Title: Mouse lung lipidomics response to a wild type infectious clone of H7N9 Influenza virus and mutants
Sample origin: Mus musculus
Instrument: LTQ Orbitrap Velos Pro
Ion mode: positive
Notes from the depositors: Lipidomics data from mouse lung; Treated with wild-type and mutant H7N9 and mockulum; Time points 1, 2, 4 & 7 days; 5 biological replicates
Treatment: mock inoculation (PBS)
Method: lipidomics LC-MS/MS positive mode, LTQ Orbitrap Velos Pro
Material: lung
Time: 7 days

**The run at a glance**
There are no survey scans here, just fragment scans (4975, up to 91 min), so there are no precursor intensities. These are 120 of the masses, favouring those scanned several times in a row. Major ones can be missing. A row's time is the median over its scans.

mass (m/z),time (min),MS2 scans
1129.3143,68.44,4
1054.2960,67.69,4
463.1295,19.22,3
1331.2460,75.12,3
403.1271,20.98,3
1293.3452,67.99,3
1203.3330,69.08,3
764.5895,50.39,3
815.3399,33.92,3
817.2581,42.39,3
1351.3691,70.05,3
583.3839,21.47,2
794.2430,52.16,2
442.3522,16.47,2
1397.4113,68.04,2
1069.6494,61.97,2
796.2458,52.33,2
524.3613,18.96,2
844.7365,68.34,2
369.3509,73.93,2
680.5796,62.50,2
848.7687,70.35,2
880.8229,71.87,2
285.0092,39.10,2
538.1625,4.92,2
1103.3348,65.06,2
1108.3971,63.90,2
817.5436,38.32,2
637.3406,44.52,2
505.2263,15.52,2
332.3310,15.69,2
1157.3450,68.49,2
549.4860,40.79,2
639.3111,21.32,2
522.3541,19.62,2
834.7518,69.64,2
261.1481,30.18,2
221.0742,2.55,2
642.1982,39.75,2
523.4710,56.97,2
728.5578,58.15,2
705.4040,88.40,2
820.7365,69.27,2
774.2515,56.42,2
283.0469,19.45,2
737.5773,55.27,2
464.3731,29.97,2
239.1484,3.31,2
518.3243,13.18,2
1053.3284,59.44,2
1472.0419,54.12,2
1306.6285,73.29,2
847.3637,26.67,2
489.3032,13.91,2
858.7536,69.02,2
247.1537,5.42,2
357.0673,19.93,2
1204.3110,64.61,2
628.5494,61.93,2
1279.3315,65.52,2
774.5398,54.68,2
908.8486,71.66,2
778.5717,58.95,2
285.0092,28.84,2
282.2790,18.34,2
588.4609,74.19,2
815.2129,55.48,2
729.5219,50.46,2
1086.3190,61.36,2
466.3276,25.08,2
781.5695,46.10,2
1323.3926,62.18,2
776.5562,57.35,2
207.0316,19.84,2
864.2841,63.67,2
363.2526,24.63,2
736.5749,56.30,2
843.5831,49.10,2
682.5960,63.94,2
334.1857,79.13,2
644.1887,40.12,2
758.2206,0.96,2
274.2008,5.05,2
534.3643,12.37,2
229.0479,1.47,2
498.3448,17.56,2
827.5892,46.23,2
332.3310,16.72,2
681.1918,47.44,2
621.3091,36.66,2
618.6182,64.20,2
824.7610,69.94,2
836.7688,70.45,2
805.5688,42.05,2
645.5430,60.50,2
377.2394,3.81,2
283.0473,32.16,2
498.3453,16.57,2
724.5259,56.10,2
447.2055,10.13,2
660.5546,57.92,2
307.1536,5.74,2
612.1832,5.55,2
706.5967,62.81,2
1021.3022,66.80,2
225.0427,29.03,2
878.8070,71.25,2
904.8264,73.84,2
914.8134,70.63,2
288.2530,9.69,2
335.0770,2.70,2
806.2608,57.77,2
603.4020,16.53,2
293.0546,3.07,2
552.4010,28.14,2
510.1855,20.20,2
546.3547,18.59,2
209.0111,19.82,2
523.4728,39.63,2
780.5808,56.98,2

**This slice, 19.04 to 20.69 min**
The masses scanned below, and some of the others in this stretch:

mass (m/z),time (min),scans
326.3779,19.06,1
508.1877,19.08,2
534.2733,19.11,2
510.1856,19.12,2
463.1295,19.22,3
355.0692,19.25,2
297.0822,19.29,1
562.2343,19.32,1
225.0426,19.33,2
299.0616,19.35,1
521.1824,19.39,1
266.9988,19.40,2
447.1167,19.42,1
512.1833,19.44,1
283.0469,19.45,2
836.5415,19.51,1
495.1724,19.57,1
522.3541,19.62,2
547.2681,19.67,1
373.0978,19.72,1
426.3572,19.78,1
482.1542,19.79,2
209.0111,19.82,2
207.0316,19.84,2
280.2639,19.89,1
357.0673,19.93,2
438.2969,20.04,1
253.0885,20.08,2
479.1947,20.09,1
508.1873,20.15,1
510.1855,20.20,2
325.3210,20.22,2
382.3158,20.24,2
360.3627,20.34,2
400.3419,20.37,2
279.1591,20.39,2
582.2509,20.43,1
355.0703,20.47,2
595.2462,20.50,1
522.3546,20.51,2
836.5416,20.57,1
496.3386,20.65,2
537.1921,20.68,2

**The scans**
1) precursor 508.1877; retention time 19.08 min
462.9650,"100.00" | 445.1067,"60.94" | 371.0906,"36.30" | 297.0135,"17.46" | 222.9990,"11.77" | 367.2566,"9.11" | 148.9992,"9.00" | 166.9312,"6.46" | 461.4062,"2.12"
Likely siloxane background ion. A better scan would help confirm this.

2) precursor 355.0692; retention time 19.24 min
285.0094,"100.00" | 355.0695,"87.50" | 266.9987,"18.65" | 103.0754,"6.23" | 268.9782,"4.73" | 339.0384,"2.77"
Likely siloxane background ion.

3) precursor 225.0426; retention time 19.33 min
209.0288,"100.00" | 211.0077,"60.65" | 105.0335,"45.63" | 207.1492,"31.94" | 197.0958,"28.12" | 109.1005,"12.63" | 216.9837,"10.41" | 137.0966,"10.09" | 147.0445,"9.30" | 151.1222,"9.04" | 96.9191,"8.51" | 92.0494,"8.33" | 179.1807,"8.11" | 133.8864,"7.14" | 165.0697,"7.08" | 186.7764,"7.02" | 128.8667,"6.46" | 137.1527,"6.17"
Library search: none. Formula: undetermined. Small ions: 92.0494 C6H6N+.

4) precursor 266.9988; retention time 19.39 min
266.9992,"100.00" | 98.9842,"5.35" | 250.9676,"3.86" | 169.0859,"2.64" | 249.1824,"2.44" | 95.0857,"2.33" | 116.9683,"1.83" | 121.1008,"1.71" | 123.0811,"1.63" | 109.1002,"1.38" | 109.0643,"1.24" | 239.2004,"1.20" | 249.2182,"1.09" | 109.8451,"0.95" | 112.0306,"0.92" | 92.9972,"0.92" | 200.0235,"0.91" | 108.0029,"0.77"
Likely inorganic or metal-containing ion. A better scan would help confirm this.

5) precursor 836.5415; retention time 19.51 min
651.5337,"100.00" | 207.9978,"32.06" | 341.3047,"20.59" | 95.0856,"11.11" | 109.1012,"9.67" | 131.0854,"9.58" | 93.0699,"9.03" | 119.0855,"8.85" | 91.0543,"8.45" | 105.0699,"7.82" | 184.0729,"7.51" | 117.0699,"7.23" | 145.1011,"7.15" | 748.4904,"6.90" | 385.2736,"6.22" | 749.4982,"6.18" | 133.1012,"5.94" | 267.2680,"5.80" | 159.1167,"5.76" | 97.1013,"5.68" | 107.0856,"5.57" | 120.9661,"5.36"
Fragments are those of a phosphatidylserine. Mass fits PS 40:6, C46H78NO10P, as [M+H]+.
Annotated peaks: 91.0543 C7H7+; 93.0699 C7H9+; 95.0856 C7H11+; 97.1013 C7H13+; 105.0699 C8H9+; 107.0856 C8H11+; 109.1012 C8H13+; 117.0699 C9H9+; 119.0855 C9H11+; 131.0854 C10H11+; 133.1012 C10H13+; 145.1011 C11H13+; 159.1167 C12H15+; 267.2680 C18H35O+; 341.3047 C21H41O3+; 385.2736 C25H37O3+; 748.4904 C42H71NO8P+ (C4H8O2 lost)

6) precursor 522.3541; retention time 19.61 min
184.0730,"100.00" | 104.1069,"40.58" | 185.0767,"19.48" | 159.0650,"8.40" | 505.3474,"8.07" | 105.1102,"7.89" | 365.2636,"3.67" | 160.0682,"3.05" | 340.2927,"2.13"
lysophosphatidylcholine; LPC 18:1; C26H52NO7P; [M+H]+.
Annotated peaks: 104.1069 C5H14NO+; 159.0650 C7H11O4+; 184.0730 C5H15NO4P+

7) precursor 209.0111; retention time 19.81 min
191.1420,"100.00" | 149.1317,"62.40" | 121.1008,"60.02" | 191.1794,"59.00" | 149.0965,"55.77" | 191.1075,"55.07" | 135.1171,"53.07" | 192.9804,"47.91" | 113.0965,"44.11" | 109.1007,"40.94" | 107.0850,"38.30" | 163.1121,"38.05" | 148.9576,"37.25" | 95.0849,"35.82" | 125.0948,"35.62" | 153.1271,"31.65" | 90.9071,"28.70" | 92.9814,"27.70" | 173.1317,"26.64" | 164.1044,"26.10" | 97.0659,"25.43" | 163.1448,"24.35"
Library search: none. Formula: undetermined.

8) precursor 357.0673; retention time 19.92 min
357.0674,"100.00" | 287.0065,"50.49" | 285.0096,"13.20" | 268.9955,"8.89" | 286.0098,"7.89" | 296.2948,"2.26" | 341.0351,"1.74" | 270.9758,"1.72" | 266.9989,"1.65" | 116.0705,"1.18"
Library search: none. Formula candidates: C13H17N4O4S2+ 0.13.

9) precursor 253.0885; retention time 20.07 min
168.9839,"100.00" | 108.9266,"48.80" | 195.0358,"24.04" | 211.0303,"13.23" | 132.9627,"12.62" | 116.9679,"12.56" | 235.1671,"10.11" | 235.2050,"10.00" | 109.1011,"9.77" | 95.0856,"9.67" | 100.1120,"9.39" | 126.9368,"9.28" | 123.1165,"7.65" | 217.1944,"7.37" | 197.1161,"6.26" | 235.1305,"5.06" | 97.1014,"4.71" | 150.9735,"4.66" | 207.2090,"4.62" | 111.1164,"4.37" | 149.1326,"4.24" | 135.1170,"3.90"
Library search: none. Formula: undetermined. Small ions: 123.1165 C9H15+, 109.1011 C8H13+, 95.0856 C7H11+.

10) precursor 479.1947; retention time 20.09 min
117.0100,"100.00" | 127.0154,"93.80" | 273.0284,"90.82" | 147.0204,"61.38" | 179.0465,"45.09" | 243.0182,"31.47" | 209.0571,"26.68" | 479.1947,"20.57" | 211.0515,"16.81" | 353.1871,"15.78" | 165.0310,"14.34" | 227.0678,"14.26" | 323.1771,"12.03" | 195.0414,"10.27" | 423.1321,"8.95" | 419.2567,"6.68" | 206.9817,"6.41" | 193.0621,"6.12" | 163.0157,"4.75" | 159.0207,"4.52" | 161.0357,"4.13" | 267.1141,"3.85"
C21H37O8P2+; most likely C21H36O8P2 as [M+H]+. No structure assigned.
Annotated peaks: 127.0154 C2H8O4P+; 147.0204 C5H8O3P+; 159.0207 C6H8O3P+; 161.0357 C6H10O3P+; 163.0157 C5H8O4P+; 165.0310 C5H10O4P+; 179.0465 C6H12O4P+; 193.0621 C7H14O4P+; 195.0414 C6H12O5P+; 206.9817 C2H9O7P2+; 209.0571 C7H14O5P+; 211.0515 C10H12O3P+; 243.0182 C6H13O6P2+; 273.0284 C7H15O7P2+; 323.1771 C18H28O3P+; 353.1871 C19H30O4P+; 423.1321 C17H29O8P2+ (C4H8 lost); 479.1947 precursor
Possible structures for C21H36O8P2 [M+H]+ (probability): COP(=O)(OC)OCC1(CO)COP(Oc2ccc(C(C)(C)C)cc2C(C)(C)C)OC1 (in silico): 13%; not listed: 87%

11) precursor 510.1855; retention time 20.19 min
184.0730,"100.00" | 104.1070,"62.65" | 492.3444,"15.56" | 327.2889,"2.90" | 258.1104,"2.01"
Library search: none. Formula candidates: C26H28N3O8+ 0.13. Small ions: 104.1070 C5H14NO+.

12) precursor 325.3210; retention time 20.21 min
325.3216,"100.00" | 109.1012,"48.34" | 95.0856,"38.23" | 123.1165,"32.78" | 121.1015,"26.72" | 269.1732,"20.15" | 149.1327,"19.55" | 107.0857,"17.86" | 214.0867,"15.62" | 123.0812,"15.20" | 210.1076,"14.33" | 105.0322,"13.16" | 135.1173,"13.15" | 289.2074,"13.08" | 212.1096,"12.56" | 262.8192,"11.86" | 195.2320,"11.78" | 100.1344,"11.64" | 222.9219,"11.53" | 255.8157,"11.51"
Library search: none. Formula candidates: C20H41N2O+ 0.49. Small ions: 123.1165 C9H15+, 121.1015 C9H13+, 109.1012 C8H13+, 107.0857 C8H11+, 95.0856 C7H11+.

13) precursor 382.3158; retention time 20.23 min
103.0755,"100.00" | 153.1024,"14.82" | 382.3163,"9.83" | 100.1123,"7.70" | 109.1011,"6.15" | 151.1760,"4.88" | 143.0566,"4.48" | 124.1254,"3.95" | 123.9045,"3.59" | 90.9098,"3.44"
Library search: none. Formula: undetermined. Small ions: 153.1024 C8H13N2O+, 109.1011 C8H13+, 103.0755 C5H11O2+, 100.1123 C6H14N+.

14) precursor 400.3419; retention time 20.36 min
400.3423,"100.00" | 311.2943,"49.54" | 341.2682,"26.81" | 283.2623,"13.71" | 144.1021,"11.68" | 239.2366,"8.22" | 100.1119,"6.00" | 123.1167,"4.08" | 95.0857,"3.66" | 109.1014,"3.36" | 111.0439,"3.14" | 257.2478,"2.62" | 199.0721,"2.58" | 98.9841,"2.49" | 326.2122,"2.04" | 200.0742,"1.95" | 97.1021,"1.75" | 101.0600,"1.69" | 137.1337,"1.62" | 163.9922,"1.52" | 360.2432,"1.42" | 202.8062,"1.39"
Composition C23H46NO4+; not identified further.
Annotated peaks: 95.0857 C7H11+; 100.1119 C6H14N+; 109.1014 C8H13+; 111.0439 C6H7O2+; 123.1167 C9H15+; 144.1021 C7H14NO2+; 239.2366 C16H31O+; 257.2478 C16H33O2+; 283.2623 C18H35O2+; 311.2943 C20H39O2+ (C3H7NO2 lost); 341.2682 C20H37O4+ (C3H9N lost); 400.3423 precursor

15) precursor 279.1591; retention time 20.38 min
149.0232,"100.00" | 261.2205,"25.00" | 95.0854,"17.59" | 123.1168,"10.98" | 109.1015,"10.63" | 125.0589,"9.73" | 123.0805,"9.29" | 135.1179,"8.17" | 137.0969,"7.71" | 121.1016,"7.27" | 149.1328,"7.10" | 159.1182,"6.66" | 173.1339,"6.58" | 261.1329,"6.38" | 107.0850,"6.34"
C16H23O4+; most likely C16H22O4 as [M+H]+. No structure assigned. Class: Benzene and substituted derivatives.
Annotated peaks: 95.0854 C7H11+; 107.0850 C8H11+; 109.1015 C8H13+; 121.1016 C9H13+; 123.0805 C8H11O+; 123.1168 C9H15+; 125.0589 C7H9O2+; 137.0969 C9H13O+; 149.0232 C8H5O3+; 149.1328 C11H17+

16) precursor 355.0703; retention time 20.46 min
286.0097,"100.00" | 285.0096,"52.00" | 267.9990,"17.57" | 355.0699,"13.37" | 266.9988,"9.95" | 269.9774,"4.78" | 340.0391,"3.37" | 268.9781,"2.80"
Likely siloxane background ion. A better scan would help confirm this.

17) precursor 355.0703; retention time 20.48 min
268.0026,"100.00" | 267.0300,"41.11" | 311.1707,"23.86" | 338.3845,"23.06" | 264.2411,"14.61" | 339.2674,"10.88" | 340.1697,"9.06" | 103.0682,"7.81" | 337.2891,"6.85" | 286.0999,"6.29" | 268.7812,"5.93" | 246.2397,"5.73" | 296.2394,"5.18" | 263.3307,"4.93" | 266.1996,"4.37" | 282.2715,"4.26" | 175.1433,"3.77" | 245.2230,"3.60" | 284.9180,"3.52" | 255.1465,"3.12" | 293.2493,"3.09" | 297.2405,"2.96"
Likely siloxane background ion. A better scan would help confirm this.

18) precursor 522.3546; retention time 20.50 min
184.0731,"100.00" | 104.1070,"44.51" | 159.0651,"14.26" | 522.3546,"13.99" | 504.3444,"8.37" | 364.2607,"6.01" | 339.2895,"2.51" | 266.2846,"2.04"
LPC 18:1, C26H52NO7P, [M+H]+; lysophosphatidylcholine by its class-specific fragments.
Annotated peaks: 104.1070 C5H14NO+; 159.0651 C7H11O4+; 184.0731 C5H15NO4P+; 364.2607 C18H39NO4P+; 504.3444 C26H51NO6P+ (H2O lost); 522.3546 precursor

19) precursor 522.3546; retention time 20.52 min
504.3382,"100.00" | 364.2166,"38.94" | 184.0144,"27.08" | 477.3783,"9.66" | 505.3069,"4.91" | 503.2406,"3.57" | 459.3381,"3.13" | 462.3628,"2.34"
Composition C26H53NO7P+; not identified further. A better scan would help confirm this.

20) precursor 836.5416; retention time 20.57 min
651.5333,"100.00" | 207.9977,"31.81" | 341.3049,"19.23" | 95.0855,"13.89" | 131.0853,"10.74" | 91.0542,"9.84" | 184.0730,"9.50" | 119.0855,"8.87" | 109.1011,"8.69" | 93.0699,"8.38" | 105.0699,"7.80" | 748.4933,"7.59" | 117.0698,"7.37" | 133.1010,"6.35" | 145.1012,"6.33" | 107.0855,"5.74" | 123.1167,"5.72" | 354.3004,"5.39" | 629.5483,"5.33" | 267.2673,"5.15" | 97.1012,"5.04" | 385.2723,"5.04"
phosphatidylserine; PS 40:6; C46H78NO10P; [M+H]+.
Annotated peaks: 91.0542 C7H7+; 93.0699 C7H9+; 95.0855 C7H11+; 97.1012 C7H13+; 105.0699 C8H9+; 107.0855 C8H11+; 109.1011 C8H13+; 117.0698 C9H9+; 119.0855 C9H11+; 123.1167 C9H15+; 131.0853 C10H11+; 133.1010 C10H13+; 145.1012 C11H13+; 267.2673 C18H35O+; 341.3049 C21H41O3+; 354.3004 C21H40NO3+; 629.5483 C41H73O4+; 748.4933 C42H71NO8P+ (C4H8O2 lost)

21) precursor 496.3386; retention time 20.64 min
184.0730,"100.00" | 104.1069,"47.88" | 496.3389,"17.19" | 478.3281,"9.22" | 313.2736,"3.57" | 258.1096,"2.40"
lysophosphatidylcholine; LPC 16:0; C24H50NO7P; [M+H]+. The spectrum gives chain length, not branching or attachment site.
Annotated peaks: 104.1069 C5H14NO+; 184.0730 C5H15NO4P+; 478.3281 C24H49NO6P+ (H2O lost); 496.3389 precursor

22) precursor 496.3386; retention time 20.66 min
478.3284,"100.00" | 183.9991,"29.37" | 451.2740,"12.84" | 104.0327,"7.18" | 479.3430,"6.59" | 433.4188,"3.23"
Tentative composition C24H51NO7P+.
Annotated peaks: 478.3284 C24H49NO6P+ (H2O lost)

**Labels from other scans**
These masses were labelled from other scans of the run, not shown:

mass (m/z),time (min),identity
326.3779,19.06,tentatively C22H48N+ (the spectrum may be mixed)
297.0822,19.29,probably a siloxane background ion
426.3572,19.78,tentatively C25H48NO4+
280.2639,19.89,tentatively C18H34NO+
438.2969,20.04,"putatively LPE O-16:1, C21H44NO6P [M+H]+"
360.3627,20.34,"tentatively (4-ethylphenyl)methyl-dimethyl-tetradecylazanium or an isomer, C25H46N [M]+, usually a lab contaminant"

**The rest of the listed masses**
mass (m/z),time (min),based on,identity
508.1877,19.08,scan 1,probably a siloxane background ion
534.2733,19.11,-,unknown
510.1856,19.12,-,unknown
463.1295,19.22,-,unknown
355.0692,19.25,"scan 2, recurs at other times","probably a siloxane background ion (perhaps background, or a peak's tail)"
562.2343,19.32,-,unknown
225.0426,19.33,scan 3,unknown
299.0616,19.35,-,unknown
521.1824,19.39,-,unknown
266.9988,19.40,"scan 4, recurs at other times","probably an inorganic or metal-containing ion (perhaps background, or a peak's tail)"
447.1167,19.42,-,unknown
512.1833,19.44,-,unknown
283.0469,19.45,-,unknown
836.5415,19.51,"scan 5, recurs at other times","PS 40:6, C46H78NO10P [M+H]+ (perhaps background, or a peak's tail)"
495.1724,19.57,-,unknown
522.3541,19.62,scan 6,"LPC 18:1, C26H52NO7P [M+H]+"
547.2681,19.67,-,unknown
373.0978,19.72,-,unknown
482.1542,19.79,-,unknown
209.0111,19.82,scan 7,unknown
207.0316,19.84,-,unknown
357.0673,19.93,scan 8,unknown
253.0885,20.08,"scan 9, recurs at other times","unknown (perhaps background, or a peak's tail)"
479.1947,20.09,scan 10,probably C21H36O8P2 [M+H]+
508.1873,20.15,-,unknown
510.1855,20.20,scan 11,unknown
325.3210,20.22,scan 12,unknown
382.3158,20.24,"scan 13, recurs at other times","unknown (perhaps background, or a peak's tail)"
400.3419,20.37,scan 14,C23H46NO4+
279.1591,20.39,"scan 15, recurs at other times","probably C16H22O4 [M+H]+ (perhaps background, or a peak's tail)"
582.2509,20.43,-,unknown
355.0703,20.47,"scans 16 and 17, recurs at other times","probably a siloxane background ion (perhaps background, or a peak's tail)"
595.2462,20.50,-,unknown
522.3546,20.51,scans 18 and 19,"LPC 18:1, C26H52NO7P [M+H]+"
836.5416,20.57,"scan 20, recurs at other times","PS 40:6, C46H78NO10P [M+H]+ (perhaps background, or a peak's tail)"
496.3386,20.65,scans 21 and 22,"LPC 16:0, C24H50NO7P [M+H]+"
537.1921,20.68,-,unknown